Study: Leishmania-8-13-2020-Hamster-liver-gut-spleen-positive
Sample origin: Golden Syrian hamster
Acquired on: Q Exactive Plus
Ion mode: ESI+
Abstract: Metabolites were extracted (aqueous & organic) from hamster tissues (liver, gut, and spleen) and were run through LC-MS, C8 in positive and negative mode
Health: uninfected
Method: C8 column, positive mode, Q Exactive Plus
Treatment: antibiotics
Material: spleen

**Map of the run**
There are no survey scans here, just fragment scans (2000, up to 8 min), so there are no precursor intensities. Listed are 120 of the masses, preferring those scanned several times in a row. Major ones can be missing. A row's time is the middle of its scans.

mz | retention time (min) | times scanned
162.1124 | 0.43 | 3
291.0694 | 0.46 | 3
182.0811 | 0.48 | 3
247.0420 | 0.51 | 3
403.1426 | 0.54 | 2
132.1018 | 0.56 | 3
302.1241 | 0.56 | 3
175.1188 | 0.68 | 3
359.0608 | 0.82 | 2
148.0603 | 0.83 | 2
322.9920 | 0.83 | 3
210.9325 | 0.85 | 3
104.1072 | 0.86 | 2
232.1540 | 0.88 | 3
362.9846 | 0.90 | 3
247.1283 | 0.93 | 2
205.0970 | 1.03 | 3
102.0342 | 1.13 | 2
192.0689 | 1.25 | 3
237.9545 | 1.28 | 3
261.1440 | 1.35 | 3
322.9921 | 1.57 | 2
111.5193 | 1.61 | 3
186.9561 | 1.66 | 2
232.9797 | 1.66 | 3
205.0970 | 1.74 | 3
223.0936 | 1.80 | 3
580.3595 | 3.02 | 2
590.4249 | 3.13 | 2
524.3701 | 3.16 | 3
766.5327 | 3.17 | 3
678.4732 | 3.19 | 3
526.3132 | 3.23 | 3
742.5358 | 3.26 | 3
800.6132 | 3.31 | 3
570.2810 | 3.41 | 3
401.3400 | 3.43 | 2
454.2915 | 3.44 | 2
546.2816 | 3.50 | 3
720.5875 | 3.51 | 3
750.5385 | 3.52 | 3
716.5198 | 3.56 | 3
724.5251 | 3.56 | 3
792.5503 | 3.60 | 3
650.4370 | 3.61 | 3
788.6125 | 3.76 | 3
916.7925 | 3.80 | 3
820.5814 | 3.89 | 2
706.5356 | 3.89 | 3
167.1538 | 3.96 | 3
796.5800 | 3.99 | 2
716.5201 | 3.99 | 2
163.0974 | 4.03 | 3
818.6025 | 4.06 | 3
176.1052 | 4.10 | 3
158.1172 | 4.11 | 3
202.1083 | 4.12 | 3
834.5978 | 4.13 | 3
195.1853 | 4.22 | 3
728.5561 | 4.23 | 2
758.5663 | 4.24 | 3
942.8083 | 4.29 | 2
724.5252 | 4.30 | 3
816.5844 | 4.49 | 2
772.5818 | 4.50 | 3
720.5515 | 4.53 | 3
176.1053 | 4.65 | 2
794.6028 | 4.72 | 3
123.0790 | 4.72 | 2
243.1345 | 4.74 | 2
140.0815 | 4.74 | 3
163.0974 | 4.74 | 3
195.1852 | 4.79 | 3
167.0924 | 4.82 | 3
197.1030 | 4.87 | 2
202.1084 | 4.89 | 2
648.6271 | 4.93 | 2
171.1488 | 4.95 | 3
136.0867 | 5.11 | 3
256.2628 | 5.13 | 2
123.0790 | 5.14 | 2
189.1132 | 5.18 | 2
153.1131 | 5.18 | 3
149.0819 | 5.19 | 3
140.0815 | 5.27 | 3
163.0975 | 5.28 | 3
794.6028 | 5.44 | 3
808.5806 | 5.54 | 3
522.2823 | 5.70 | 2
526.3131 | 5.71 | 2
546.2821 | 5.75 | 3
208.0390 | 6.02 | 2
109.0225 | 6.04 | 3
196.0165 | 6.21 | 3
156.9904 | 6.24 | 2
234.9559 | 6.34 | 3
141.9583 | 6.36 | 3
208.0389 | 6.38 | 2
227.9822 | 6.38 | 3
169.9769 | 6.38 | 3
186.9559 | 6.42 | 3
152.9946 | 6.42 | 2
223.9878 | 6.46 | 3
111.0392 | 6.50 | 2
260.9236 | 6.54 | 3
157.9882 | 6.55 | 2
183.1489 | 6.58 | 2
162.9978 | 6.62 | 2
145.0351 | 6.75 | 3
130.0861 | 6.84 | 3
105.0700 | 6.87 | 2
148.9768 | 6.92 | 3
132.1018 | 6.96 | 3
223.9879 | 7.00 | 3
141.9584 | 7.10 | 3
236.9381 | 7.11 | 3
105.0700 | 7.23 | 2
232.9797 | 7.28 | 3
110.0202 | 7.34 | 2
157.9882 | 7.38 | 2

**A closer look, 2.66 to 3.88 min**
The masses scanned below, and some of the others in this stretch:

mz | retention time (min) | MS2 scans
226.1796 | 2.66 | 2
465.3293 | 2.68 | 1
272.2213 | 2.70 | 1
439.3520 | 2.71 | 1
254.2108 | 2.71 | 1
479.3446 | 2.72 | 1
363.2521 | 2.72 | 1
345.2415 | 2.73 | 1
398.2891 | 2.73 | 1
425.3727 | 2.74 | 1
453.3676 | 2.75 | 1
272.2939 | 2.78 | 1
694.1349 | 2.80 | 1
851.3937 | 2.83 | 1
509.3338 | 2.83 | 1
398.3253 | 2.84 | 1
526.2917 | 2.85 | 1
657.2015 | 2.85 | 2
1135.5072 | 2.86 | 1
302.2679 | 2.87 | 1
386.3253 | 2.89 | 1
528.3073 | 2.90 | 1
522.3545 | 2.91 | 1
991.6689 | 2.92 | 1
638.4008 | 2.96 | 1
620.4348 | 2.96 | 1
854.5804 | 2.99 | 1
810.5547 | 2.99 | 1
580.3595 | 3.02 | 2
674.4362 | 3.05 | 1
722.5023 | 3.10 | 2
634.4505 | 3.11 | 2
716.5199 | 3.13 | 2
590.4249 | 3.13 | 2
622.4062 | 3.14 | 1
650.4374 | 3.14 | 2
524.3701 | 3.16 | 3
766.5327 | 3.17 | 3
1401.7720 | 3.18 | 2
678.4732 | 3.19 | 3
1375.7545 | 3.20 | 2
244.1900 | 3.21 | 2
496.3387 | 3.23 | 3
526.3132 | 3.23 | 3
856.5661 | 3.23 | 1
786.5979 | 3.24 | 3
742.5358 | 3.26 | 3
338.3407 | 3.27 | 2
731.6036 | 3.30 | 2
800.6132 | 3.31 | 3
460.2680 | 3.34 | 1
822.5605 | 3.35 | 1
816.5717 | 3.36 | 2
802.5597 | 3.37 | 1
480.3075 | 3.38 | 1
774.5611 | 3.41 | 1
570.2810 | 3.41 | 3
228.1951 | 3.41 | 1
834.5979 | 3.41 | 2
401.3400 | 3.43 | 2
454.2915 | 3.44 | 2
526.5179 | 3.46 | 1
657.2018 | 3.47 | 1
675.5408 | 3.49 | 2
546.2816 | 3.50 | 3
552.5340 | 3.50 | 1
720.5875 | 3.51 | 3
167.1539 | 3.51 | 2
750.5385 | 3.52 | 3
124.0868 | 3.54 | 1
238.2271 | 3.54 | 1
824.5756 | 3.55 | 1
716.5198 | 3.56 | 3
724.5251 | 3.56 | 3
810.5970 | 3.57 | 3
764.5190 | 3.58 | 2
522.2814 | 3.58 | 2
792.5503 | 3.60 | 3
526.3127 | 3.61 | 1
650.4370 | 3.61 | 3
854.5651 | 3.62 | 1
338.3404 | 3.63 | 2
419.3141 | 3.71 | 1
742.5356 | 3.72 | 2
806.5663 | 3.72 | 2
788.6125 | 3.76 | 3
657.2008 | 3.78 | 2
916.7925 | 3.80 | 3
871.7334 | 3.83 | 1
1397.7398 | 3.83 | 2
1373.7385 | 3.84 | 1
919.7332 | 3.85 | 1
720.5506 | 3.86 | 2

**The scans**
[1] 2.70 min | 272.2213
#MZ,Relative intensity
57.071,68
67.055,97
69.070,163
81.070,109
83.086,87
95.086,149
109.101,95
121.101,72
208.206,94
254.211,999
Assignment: Level 3: related to the [M+H]+ ion of 2-hydroxypentadecanal oxime, CCCCCCCCCCCCCC(O)C=NO, with +O -H2 (+13.9793 Da). That gives C15H29NO3 ([M+H]+). The formula is firmer than the structure.

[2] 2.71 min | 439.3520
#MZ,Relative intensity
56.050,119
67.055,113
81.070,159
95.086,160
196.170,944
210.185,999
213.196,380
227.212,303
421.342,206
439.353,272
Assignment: Assigned product ions: 421.342 C25H45N2O3+, 227.212 C13H27N2O+, 213.196 C12H25N2O+, 210.185 C13H24NO+, 196.170 C12H22NO+, 95.086 C7H11+. Ion formula C25H47N2O4+; adduct and structure open. (p = 0.94)

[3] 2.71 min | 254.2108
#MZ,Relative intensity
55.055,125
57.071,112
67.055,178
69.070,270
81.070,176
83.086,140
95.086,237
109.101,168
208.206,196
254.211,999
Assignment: Appears at about the same time as scan 1, and the two masses fit one molecule, C15H29NO3, as [M+H]+ there and [M+H-H2O]+ here. That would make the ion C15H28NO2+.

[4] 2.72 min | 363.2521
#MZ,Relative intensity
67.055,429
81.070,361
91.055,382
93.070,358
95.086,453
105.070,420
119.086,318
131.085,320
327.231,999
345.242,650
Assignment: Peaks explained: 345.242 C22H33O3+, 327.231 C22H31O2+, 95.086 C7H11+. Level 3: related to the [M+H-H2O]+ ion of Prostaglandin A1, CCCCCC(O)C=CC1C=CC(=O)C1CCCCCCC(=O)O, with +C2H4O (+44.0262 Da). Ion formula C22H35O4+. Treat the relationship as a lead only.

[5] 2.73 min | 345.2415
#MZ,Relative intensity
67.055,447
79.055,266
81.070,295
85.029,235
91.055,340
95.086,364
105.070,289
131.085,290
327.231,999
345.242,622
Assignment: Assigned ions: 327.231 C22H31O2+, 95.086 C7H11+, 67.055 C5H7+. Ion formula C22H33O3+; adduct and structure open. (p = 1.00)

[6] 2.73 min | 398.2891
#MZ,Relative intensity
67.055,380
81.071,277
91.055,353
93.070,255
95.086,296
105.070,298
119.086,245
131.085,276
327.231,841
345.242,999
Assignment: Assigned ions: 345.242 C22H33O3+, 327.231 C22H31O2+, 91.055 C7H7+, 67.055 C5H7+. Ion formula C22H40NO5+; adduct and structure open. (p = 1.00) Class: Fatty Acyls.

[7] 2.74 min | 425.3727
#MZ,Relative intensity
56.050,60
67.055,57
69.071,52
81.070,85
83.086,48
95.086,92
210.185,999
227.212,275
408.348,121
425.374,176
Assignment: Tentative composition C25H49N2O3+. (p = 0.83)

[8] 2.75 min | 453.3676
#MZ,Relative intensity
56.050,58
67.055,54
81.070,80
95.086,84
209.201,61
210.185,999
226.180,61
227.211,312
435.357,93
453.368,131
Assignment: Tentative composition C26H49N2O4+. (p = 0.87)

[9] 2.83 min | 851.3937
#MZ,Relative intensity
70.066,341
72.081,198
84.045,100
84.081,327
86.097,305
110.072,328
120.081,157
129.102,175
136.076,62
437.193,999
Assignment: Small ions: 110.072 C5H8N3+, 86.097 C5H12N+, 84.081 C5H10N+, 72.081 C4H10N+, 70.066 C4H8N+. Often a marker: 110.072 (histidine immonium), 84.081 (lysine or pipecolate immonium), 70.066 (proline immonium); isomers are possible.

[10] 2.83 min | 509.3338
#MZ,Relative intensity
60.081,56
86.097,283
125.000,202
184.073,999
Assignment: Ion formula C24H50N2O7P+; adduct and structure open. (p = 0.95).
Candidates for C24H49N2O7P [M+H]+, with the chance of each:
CCCCCCCCCCCCCCCC(=O)NC(COP(=O)([O-])OCC[N+](C)(C)C)C(=O)O 0.14
not listed 0.86

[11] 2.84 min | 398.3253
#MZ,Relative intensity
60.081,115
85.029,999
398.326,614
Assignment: Assigned product ions: 85.029 C4H5O2+, 60.081 C3H10N+. Lipid: CAR 16:1 (C23H43NO4, [M+H]+). The chain is known only by its carbons and double bonds.

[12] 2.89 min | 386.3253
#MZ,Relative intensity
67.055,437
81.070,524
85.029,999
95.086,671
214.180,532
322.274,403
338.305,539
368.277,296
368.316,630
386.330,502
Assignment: Fragments: 368.316 C22H42NO3+, 338.305 C21H40NO2+, 95.086 C7H11+, 85.029 C4H5O2+. Ion formula C22H44NO4+; adduct and structure open. (p = 0.94)

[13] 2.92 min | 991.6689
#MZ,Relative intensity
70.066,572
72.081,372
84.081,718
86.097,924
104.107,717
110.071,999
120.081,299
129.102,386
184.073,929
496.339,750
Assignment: Ion formula C48H101N2O14P2+; adduct and structure open. (p = 0.99) Class: Glycerophospholipids.

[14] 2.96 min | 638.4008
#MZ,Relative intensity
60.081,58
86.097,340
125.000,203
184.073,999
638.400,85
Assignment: Fragment formulas: 184.073 C5H15NO4P+, 125.000 C2H6O4P+, 86.097 C5H12N+. Tentatively the lipid PC 23:1;O2 (C31H60NO10P, [M+H]+). (p = 0.64)

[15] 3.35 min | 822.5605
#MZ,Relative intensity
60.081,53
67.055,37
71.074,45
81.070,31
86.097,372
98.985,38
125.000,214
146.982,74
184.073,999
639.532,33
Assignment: Likely formula C46H80NO9P ([M+H]+, ion C46H81NO9P+). (p = 0.90)

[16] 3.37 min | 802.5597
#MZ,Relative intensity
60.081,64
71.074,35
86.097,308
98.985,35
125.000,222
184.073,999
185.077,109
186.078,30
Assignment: Small ions: 86.097 C5H12N+, 60.081 C3H10N+.

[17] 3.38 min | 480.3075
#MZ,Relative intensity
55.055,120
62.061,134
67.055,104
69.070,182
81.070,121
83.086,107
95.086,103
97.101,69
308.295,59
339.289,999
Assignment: LPE 18:1, C23H46NO7P, [M+H]+; lysophosphatidylethanolamine by its class-specific fragments. Double-bond position and branching are not determined.

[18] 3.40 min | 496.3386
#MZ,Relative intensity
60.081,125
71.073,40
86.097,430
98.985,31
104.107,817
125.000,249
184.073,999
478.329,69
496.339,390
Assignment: Fragments: 184.073 C5H15NO4P+, 104.107 C5H14NO+. Fragments are those of a lysophosphatidylcholine. Mass fits LPC 16:0, C24H50NO7P, as [M+H]+.

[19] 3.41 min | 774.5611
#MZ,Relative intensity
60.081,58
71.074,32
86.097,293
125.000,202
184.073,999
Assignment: Ion formula C42H81NO9P+; adduct and structure open. (p = 0.95) Class: Glycerophospholipids.

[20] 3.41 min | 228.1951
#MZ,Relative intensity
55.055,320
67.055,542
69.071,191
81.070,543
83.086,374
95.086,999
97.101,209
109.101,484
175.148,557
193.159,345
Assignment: Peaks explained: 175.148 C13H19+, 109.101 C8H13+, 95.086 C7H11+, 83.086 C6H11+, 81.070 C6H9+, 67.055 C5H7+. Ion formula C13H26NO2+; adduct and structure open. (p = 1.00)

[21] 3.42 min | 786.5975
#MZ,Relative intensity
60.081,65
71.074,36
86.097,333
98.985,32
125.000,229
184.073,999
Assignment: Fragments are those of a phosphatidylcholine. Mass fits PC 36:2, C44H84NO8P, as [M+H]+.

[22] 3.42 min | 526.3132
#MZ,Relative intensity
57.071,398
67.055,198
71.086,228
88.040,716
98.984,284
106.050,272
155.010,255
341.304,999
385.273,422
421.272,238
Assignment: [M+H]+ of LPS 18:0, C24H48NO9P. (p = 0.91)

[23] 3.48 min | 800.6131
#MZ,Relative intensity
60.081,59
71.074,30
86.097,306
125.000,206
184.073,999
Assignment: Ion formula C45H87NO8P+; adduct and structure open. (p = 1.00)

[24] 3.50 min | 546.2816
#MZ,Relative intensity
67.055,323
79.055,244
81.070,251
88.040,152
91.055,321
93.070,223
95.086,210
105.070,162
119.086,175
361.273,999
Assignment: Assigned product ions: 361.273 C23H37O3+, 91.055 C7H7+, 81.070 C6H9+, 67.055 C5H7+. [M+H]+ of LPS 20:4, C26H44NO9P. (p = 0.94)

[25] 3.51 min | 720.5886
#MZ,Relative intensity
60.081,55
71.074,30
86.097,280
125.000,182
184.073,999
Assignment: Level 3: PC O-32:0 | C40H82NO7P | [M+H]+.

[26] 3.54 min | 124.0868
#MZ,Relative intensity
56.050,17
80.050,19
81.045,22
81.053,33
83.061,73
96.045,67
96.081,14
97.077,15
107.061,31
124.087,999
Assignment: Ion formula C6H10N3+; adduct and structure open. (p = 1.00)

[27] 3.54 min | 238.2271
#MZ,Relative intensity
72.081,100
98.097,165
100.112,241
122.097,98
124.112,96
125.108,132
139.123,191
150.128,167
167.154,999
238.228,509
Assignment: Ion formula C14H28N3+; adduct and structure open. (p = 0.92)

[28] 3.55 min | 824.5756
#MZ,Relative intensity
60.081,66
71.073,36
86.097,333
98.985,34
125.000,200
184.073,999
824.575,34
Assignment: [M+H]+ of PC 38:5;O, C46H82NO9P. (p = 0.94)

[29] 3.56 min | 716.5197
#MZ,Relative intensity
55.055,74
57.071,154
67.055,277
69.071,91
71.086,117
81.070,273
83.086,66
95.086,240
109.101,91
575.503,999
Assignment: Peaks explained: 575.503 C37H67O4+, 81.070 C6H9+, 67.055 C5H7+. Fragments are those of a phosphatidylethanolamine. Mass fits PE 34:2, C39H74NO8P, as [M+H]+. Only the total of carbons and double bonds is known.

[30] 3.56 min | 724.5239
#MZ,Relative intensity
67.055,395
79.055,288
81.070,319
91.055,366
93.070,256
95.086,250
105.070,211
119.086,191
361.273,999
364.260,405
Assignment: Ion formula C41H75NO7P+; adduct and structure open. (p = 1.00) Class: Glycerophospholipids.

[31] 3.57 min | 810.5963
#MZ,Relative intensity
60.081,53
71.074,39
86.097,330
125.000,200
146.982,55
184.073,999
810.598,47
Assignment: Likely formula C46H84NO8P ([M+H]+, ion C46H85NO8P+). (p = 0.94) Class: Glycerophospholipids.

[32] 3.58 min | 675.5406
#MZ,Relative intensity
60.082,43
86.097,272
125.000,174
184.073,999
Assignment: SM 32:1;O2, C37H75N2O6P, [M+H]+; sphingomyelin by its class-specific fragments.

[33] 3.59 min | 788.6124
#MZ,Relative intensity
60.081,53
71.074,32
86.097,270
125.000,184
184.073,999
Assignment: Level 3: PC 36:1 | C44H86NO8P | [M+H]+. Sum composition; the individual chains are not resolved.

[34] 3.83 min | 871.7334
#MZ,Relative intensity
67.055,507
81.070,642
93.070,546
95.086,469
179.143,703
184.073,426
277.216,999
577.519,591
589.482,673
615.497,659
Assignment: Small ions: 95.086 C7H11+, 93.070 C7H9+, 81.070 C6H9+, 67.055 C5H7+.

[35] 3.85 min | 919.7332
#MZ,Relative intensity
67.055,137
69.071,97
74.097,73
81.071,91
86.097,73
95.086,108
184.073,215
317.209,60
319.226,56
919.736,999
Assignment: Small ions: 95.086 C7H11+, 86.097 C5H12N+, 81.071 C6H9+, 69.071 C5H9+, 67.055 C5H7+.

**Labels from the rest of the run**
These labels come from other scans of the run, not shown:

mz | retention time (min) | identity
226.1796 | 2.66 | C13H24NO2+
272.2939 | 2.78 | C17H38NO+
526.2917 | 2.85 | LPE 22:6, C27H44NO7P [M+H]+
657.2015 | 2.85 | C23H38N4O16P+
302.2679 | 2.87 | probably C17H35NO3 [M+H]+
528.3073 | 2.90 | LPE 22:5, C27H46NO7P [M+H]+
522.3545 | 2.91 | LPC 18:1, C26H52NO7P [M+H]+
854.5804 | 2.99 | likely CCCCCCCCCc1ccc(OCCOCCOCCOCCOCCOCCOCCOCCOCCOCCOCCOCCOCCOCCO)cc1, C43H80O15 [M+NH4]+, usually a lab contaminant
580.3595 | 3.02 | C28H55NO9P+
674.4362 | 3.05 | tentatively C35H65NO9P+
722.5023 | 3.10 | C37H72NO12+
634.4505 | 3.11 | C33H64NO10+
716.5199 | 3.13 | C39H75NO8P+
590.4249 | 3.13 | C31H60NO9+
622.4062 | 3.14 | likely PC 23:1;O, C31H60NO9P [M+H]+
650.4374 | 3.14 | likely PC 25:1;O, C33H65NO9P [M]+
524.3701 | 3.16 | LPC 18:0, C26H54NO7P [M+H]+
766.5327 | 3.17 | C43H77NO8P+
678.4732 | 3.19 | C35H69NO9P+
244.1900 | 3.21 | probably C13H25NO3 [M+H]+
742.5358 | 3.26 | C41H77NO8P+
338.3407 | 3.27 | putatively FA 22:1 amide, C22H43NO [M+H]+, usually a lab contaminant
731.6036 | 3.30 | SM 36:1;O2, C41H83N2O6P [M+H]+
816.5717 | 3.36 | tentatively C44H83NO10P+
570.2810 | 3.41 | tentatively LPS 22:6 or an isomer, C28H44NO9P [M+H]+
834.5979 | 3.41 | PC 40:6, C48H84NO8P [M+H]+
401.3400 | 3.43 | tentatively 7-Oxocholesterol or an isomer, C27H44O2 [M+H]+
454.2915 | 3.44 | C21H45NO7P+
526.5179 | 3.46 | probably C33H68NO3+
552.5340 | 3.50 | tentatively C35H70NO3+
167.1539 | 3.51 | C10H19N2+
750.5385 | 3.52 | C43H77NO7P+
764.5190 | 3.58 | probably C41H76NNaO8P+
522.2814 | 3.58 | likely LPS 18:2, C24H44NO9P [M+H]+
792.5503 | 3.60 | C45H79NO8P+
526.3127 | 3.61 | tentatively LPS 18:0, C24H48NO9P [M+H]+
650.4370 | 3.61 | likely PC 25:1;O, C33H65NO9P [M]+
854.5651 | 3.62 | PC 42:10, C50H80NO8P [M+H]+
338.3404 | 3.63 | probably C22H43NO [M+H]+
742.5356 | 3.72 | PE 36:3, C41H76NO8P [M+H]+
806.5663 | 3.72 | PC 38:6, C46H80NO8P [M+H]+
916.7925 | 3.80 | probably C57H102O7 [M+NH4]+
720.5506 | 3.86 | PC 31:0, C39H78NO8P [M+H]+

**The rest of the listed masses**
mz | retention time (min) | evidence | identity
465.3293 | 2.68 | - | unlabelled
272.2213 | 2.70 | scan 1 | probably C15H29NO3 [M+H]+
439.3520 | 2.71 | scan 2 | C25H47N2O4+
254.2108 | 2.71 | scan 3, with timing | probably [M+H-H2O]+ of the molecule that gives 272.2213 (C15H29NO3)
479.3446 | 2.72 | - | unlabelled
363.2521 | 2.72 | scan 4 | C22H35O4+
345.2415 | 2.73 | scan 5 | C22H33O3+
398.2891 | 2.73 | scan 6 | C22H40NO5+
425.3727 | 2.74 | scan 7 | tentatively C25H49N2O3+
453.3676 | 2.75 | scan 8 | tentatively C26H49N2O4+
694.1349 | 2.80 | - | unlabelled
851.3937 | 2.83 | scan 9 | unlabelled
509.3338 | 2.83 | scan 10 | C24H50N2O7P+
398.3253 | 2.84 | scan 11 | CAR 16:1, C23H43NO4 [M+H]+
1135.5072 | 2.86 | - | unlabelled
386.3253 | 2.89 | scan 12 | C22H44NO4+
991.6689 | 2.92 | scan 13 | C48H101N2O14P2+
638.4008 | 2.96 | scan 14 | tentatively PC 23:1;O2, C31H60NO10P [M+H]+
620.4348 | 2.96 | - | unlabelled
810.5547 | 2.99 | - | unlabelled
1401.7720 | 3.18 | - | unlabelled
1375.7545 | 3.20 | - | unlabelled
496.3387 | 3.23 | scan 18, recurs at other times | LPC 16:0, C24H50NO7P [M+H]+ (perhaps background, or a peak's tail)
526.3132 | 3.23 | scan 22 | LPS 18:0, C24H48NO9P [M+H]+
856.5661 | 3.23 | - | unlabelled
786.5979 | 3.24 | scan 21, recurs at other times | PC 36:2, C44H84NO8P [M+H]+ (perhaps background, or a peak's tail)
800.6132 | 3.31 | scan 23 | C45H87NO8P+
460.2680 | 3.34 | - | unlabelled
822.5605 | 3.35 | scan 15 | probably C46H80NO9P [M+H]+
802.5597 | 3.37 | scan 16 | unlabelled
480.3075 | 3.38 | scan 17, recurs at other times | LPE 18:1, C23H46NO7P [M+H]+ (perhaps background, or a peak's tail)
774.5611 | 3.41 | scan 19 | C42H81NO9P+
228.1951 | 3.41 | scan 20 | C13H26NO2+
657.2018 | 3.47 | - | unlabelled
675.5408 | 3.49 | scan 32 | SM 32:1;O2, C37H75N2O6P [M+H]+
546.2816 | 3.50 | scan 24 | LPS 20:4, C26H44NO9P [M+H]+
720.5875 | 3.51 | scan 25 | PC O-32:0, C40H82NO7P [M+H]+
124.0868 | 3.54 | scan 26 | C6H10N3+
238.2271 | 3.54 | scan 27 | C14H28N3+
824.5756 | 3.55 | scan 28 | PC 38:5;O, C46H82NO9P [M+H]+
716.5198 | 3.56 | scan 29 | PE 34:2, C39H74NO8P [M+H]+
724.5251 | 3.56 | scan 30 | C41H75NO7P+
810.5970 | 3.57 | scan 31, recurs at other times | probably C46H84NO8P [M+H]+ (perhaps background, or a peak's tail)
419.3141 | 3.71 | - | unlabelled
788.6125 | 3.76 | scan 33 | PC 36:1, C44H86NO8P [M+H]+
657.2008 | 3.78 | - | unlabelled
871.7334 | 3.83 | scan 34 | unlabelled
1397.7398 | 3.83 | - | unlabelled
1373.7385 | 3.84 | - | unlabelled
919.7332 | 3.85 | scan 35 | unlabelled

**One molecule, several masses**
- At 2.70 min, 2 masses probably come from one molecule, C15H29NO3: 272.2213 [M+H]+ and 254.2108 [M+H-H2O]+.